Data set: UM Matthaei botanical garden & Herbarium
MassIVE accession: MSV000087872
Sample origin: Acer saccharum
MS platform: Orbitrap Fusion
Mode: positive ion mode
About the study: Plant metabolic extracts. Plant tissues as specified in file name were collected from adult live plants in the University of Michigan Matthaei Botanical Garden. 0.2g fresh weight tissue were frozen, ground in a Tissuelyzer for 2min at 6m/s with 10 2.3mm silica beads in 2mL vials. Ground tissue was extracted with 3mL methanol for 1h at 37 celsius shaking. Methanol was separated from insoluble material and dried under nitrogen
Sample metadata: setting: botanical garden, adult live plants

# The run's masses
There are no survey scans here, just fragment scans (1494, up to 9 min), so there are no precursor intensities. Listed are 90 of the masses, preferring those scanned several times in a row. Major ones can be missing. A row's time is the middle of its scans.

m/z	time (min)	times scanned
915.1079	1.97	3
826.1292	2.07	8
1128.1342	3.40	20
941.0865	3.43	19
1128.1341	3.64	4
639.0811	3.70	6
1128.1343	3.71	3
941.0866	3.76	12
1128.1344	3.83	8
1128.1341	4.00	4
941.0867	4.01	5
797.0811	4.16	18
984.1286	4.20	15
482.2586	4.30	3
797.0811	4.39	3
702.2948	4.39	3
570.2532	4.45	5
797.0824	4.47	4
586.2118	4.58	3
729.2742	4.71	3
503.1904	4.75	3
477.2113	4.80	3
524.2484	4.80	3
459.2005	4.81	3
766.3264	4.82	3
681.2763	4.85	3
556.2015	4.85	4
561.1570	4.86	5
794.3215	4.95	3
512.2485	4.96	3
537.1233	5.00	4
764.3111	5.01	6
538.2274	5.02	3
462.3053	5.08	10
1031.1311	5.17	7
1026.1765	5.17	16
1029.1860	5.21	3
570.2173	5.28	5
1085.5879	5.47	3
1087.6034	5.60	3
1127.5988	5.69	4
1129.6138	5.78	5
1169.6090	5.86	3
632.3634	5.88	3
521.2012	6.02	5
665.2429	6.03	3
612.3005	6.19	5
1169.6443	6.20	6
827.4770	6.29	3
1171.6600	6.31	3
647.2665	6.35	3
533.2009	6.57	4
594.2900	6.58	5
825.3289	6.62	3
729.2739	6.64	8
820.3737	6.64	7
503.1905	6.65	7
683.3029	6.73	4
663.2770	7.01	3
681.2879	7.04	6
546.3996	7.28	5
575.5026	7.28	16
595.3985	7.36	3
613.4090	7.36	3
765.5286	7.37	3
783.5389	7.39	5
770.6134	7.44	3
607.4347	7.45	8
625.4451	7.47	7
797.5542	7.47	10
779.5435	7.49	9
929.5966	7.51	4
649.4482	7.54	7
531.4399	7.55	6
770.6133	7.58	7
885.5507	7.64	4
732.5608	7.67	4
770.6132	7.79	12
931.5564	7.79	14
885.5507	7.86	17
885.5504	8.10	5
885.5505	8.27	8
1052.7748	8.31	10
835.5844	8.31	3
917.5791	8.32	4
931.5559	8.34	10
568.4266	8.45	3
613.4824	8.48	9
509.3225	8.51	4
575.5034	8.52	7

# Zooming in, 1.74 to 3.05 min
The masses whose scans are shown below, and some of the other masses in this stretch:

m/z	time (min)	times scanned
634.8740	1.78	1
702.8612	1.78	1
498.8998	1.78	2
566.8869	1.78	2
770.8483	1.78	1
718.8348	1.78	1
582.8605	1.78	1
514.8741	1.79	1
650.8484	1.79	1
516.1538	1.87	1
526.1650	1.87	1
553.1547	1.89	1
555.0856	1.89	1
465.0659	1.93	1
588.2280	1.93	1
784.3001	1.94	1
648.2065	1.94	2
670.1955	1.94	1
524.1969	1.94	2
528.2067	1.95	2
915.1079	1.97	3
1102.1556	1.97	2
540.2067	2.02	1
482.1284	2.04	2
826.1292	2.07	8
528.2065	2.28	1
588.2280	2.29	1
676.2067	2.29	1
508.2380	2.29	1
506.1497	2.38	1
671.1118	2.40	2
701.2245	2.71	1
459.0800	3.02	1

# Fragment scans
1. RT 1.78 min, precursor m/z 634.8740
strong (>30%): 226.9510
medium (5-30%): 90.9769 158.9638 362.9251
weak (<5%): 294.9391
Likely salt cluster ion. Confidence 0.80.

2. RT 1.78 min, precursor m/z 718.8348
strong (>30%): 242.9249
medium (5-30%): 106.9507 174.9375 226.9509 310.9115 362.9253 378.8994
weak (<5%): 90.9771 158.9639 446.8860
Probably not a sample metabolite as such: salt cluster ion, C10H10O20Na10K+. Confidence 0.83.

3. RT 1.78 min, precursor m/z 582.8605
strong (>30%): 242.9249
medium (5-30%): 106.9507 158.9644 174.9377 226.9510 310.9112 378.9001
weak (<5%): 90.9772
Likely inorganic or metal-containing ion. Confidence 0.80.

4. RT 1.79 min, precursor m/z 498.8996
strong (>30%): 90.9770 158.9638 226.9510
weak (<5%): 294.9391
Likely salt cluster ion. Confidence 0.96.

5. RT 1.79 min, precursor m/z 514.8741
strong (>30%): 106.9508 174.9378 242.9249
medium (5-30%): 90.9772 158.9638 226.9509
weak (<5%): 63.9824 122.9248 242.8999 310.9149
Likely inorganic or metal-containing ion. Confidence 0.80.

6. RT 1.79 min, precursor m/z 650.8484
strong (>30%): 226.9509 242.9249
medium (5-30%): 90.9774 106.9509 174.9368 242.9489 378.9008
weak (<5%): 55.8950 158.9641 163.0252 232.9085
Likely inorganic or metal-containing ion. Confidence 0.80.

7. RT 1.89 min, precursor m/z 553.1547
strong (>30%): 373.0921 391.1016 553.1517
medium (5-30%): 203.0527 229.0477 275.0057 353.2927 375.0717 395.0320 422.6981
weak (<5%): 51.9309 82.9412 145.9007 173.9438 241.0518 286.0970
Best ion formula, uncertain: C25H29O14+. This scan alone may not settle the call. Confidence 0.70.
Possible structures for C25H28O14 [M+H]+ (probability):
0.12 6-Hydroxymyricetin 3,6,3',5'-tetramethyl ether 7-glucoside, COc1cc(-c2oc3cc(OC4OC(CO)C(O)C(O)C4O)c(OC)c(O)c3c(=O)c2OC)cc(OC)c1O
0.09 COc1cc(OC2OC(CO)C(O)C(O)C2O)c2c(c1)OC1C(O)Oc3cc(OC)c(OC)cc3C1(O)C2=O
0.79 not listed
Fragment ions:
553.1517 precursor
391.1016 C19H19O9+
375.0717 C18H15O9+
373.0921 C19H17O8+

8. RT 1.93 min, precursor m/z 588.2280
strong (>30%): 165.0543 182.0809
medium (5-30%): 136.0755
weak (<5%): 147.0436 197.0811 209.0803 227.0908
Best ion formula, uncertain: C26H38NO14+. This ion alone may not settle the call. Confidence 0.68.
Fragment ions:
227.0908 C11H15O5+
209.0803 C11H13O4+
182.0809 C9H12NO3+
165.0543 C9H9O3+
136.0755 C8H10NO+

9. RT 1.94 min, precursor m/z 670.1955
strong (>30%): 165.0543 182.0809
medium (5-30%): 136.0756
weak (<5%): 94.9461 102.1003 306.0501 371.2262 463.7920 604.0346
Formula candidates: C27H37NNaO17+, score 0.51; C22H41NO20P+, score 0.20. The first would be C27H37NO17 as [M+Na]+. Assuming C27H37NNaO17+: assigned product ions: 182.0809 C9H12NO3+, 165.0543 C9H9O3+, 136.0756 C8H10NO+.

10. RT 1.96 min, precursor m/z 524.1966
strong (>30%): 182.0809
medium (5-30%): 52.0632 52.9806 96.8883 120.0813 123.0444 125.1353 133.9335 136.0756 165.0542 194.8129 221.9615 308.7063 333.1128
Fragments with one fitting formula: 136.0756 C8H10NO+, 123.0444 C7H7O2+, 120.0813 C8H10N+.

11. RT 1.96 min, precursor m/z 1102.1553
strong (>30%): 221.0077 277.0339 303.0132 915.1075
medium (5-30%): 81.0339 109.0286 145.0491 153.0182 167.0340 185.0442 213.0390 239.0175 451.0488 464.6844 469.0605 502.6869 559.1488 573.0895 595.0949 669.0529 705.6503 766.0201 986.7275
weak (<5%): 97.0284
Ion C46H40NO31+, likely [M+NH4]+ of C46H36O31; structure open. Confidence 0.94.
Possible structures for C46H36O31 [M+NH4]+ (probability):
0.14 O=C(OC1OC2COC(=O)c3cc(O)c(O)c(O)c3-c3c(cc(O)c(O)c3O)C(=O)OC3C2OC(=O)C24CC5(O)OC6(OCC(O)C6O)C2OC2(O)C4c4c(cc(O)c(O)c4OC52O)C(=O)OC13)c1cc(O)c(O)c(O)c1
0.08 O=C(OC1OC2COC(=O)c3cc(O)c(O)c(O)c3-c3c(cc(O)c(O)c3O)C(=O)OC3C2OC(=O)C24CC5(O)OC6(OCC(O)C6O)C2OC5(O)C2(O)Oc5c(O)c(O)cc(c5C42)C(=O)OC13)c1cc(O)c(O)c(O)c1
0.78 not listed
Fragment ions:
915.1075 C39H31O26+
766.0201 C25H20NO27+
469.0605 C19H17O14+
451.0488 C19H15O13+
277.0339 C13H9O7+
239.0175 C10H7O7+
213.0390 C9H9O6+
185.0442 C8H9O5+
167.0340 C8H7O4+
153.0182 C7H5O4+
145.0491 C6H9O4+
109.0286 C6H5O2+
97.0284 C5H5O2+
81.0339 C5H5O+

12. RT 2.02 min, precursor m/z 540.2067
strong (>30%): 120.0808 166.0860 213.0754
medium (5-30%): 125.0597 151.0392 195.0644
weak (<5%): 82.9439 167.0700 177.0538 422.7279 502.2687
Best ion formula, uncertain: C25H34NO12+. Confidence 0.68.
Fragment ions:
213.0754 C10H13O5+
195.0644 C10H11O4+
167.0700 C9H11O3+
166.0860 C9H12NO2+
151.0392 C8H7O3+
125.0597 C7H9O2+
120.0808 C8H10N+

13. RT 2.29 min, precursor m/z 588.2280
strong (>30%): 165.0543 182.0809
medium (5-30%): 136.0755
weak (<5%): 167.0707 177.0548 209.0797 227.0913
Formula candidates: C26H38NO14+, score 0.84. The first would be C26H34O14 as [M+NH4]+. Assuming C26H38NO14+: assigned ions: 182.0809 C9H12NO3+, 165.0543 C9H9O3+.

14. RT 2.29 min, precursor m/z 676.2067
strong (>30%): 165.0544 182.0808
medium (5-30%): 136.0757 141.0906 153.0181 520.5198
Formula candidates: C28H38NO18+, score 0.42; C26H39NNaO18+, score 0.35; C21H43NO21P+, score 0.21. Fragments with one fitting formula: 136.0757 C8H10NO+.

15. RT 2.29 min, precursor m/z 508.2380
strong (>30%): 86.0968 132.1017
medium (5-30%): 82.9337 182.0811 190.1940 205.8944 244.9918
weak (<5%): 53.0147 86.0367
Formula candidates: C22H38NO12+, score 0.63. Assuming C22H38NO12+: peaks explained: 244.9918 C8H5O9+, 182.0811 C9H12NO3+.

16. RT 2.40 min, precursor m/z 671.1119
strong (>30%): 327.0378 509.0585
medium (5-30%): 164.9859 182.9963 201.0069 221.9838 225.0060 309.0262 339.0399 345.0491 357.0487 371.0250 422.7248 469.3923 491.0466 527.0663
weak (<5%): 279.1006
Mass differences fit C6H10O5 to 509.0585, C6H12O6 to 491.0466.

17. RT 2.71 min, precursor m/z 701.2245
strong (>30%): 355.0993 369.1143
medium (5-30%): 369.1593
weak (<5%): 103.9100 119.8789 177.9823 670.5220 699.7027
Formula candidates: C26H41N2O20+, score 0.15.

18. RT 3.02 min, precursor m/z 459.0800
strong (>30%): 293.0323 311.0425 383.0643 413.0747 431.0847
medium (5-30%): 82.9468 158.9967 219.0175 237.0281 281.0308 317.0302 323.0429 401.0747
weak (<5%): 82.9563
Likely metal adduct ion. Confidence 0.64.

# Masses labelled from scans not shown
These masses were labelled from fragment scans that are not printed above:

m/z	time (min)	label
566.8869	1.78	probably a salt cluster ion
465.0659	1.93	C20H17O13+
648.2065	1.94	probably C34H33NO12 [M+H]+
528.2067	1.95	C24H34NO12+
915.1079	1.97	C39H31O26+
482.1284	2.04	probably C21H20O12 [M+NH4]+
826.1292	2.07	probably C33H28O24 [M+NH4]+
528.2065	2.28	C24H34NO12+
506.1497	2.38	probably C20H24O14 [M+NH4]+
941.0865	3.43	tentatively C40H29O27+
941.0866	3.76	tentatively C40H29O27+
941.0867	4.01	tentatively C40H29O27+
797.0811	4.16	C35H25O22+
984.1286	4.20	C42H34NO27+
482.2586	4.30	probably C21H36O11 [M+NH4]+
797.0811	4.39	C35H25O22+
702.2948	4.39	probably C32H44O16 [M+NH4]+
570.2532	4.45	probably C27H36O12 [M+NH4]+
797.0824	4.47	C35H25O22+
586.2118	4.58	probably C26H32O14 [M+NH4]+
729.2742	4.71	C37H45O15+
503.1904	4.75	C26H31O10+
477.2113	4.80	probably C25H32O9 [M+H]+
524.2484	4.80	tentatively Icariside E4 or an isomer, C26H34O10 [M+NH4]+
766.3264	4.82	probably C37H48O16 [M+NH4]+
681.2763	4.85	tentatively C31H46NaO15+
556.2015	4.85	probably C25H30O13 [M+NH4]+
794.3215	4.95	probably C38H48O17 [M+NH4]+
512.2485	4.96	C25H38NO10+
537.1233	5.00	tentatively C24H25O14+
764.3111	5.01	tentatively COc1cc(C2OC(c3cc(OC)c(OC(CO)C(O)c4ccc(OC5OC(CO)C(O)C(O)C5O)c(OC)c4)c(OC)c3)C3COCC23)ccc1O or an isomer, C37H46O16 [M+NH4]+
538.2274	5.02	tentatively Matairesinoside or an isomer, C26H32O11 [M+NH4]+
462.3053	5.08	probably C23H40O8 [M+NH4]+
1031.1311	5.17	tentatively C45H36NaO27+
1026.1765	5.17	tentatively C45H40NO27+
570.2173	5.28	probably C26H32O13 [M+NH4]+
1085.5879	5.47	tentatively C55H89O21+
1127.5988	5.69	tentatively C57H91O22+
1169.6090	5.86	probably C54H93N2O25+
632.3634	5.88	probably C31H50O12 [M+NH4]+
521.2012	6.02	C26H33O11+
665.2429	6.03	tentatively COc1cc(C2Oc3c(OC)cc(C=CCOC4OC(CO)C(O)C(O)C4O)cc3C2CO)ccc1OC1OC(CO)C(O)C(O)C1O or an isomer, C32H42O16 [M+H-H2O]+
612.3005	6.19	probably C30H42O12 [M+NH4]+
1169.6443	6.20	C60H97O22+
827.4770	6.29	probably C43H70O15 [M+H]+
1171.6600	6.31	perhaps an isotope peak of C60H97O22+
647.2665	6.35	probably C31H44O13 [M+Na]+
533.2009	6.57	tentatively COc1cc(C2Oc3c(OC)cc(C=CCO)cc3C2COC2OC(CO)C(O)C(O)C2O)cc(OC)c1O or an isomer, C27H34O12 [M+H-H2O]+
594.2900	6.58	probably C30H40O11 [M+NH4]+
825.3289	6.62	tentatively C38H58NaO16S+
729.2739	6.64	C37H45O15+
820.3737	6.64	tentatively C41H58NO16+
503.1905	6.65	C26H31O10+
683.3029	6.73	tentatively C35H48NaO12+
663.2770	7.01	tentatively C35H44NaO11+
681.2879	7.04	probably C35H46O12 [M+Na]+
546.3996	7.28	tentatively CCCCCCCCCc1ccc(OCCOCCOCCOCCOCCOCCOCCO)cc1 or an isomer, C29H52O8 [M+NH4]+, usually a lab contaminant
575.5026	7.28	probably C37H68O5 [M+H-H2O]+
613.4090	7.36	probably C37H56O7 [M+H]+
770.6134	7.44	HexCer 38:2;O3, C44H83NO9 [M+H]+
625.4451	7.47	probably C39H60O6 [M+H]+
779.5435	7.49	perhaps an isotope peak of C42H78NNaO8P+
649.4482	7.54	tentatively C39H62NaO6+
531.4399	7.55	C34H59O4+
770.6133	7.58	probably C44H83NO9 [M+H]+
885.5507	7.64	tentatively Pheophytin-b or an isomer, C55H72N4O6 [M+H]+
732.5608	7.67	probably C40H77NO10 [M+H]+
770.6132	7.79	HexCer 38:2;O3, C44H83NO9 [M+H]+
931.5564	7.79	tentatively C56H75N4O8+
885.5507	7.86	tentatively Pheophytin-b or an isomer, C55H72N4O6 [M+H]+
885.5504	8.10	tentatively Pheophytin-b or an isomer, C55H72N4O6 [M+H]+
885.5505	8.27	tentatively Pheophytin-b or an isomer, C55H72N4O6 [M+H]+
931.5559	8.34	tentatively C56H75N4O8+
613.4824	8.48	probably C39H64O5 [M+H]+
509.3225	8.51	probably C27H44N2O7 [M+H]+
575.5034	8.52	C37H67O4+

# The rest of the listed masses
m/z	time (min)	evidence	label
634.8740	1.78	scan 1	probably a salt cluster ion
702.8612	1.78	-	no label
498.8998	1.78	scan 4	probably a salt cluster ion
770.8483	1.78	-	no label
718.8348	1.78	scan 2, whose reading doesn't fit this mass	no label
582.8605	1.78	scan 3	probably an inorganic or metal-containing ion
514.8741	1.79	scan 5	probably an inorganic or metal-containing ion
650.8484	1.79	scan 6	probably an inorganic or metal-containing ion
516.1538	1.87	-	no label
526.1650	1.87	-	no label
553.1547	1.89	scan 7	tentatively C25H29O14+
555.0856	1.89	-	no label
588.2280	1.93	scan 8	tentatively C26H38NO14+
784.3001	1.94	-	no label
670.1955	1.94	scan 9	no label
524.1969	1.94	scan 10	no label
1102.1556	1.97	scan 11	probably C46H36O31 [M+NH4]+
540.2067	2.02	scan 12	tentatively C25H34NO12+
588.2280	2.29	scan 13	no label
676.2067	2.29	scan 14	no label
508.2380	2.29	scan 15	no label
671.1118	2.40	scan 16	no label
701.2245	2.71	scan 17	no label
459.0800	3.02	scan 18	probably a metal adduct ion
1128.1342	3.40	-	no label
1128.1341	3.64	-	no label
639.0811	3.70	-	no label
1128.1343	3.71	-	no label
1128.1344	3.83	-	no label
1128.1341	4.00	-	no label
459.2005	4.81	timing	probably [M+H-H2O]+ of the molecule that gives 477.2113 (C25H32O9)
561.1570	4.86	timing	probably [M+Na]+ of the molecule that gives 556.2015 (C25H30O13)
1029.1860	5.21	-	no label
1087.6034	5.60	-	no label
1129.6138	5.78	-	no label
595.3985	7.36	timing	probably [M+H-H2O]+ of the molecule that gives 613.4090 (C37H56O7)
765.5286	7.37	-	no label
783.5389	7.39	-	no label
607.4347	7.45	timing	probably [M+H-H2O]+ of the molecule that gives 625.4451 (C39H60O6)
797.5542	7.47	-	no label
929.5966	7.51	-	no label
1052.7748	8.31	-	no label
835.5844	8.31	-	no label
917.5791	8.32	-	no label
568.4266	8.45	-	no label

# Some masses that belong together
- At 4.80 min, 2 masses probably come from one molecule, C25H32O9: 477.2113 [M+H]+ and 459.2005 [M+H-H2O]+.
- At 4.85 min, 2 masses probably come from one molecule, C25H30O13: 556.2015 [M+NH4]+ and 561.1570 [M+Na]+.
- At 7.36 min, 2 masses probably come from one molecule, C37H56O7: 613.4090 [M+H]+ and 595.3985 [M+H-H2O]+.
- At 7.47 min, 2 masses probably come from one molecule, C39H60O6: 625.4451 [M+H]+ and 607.4347 [M+H-H2O]+.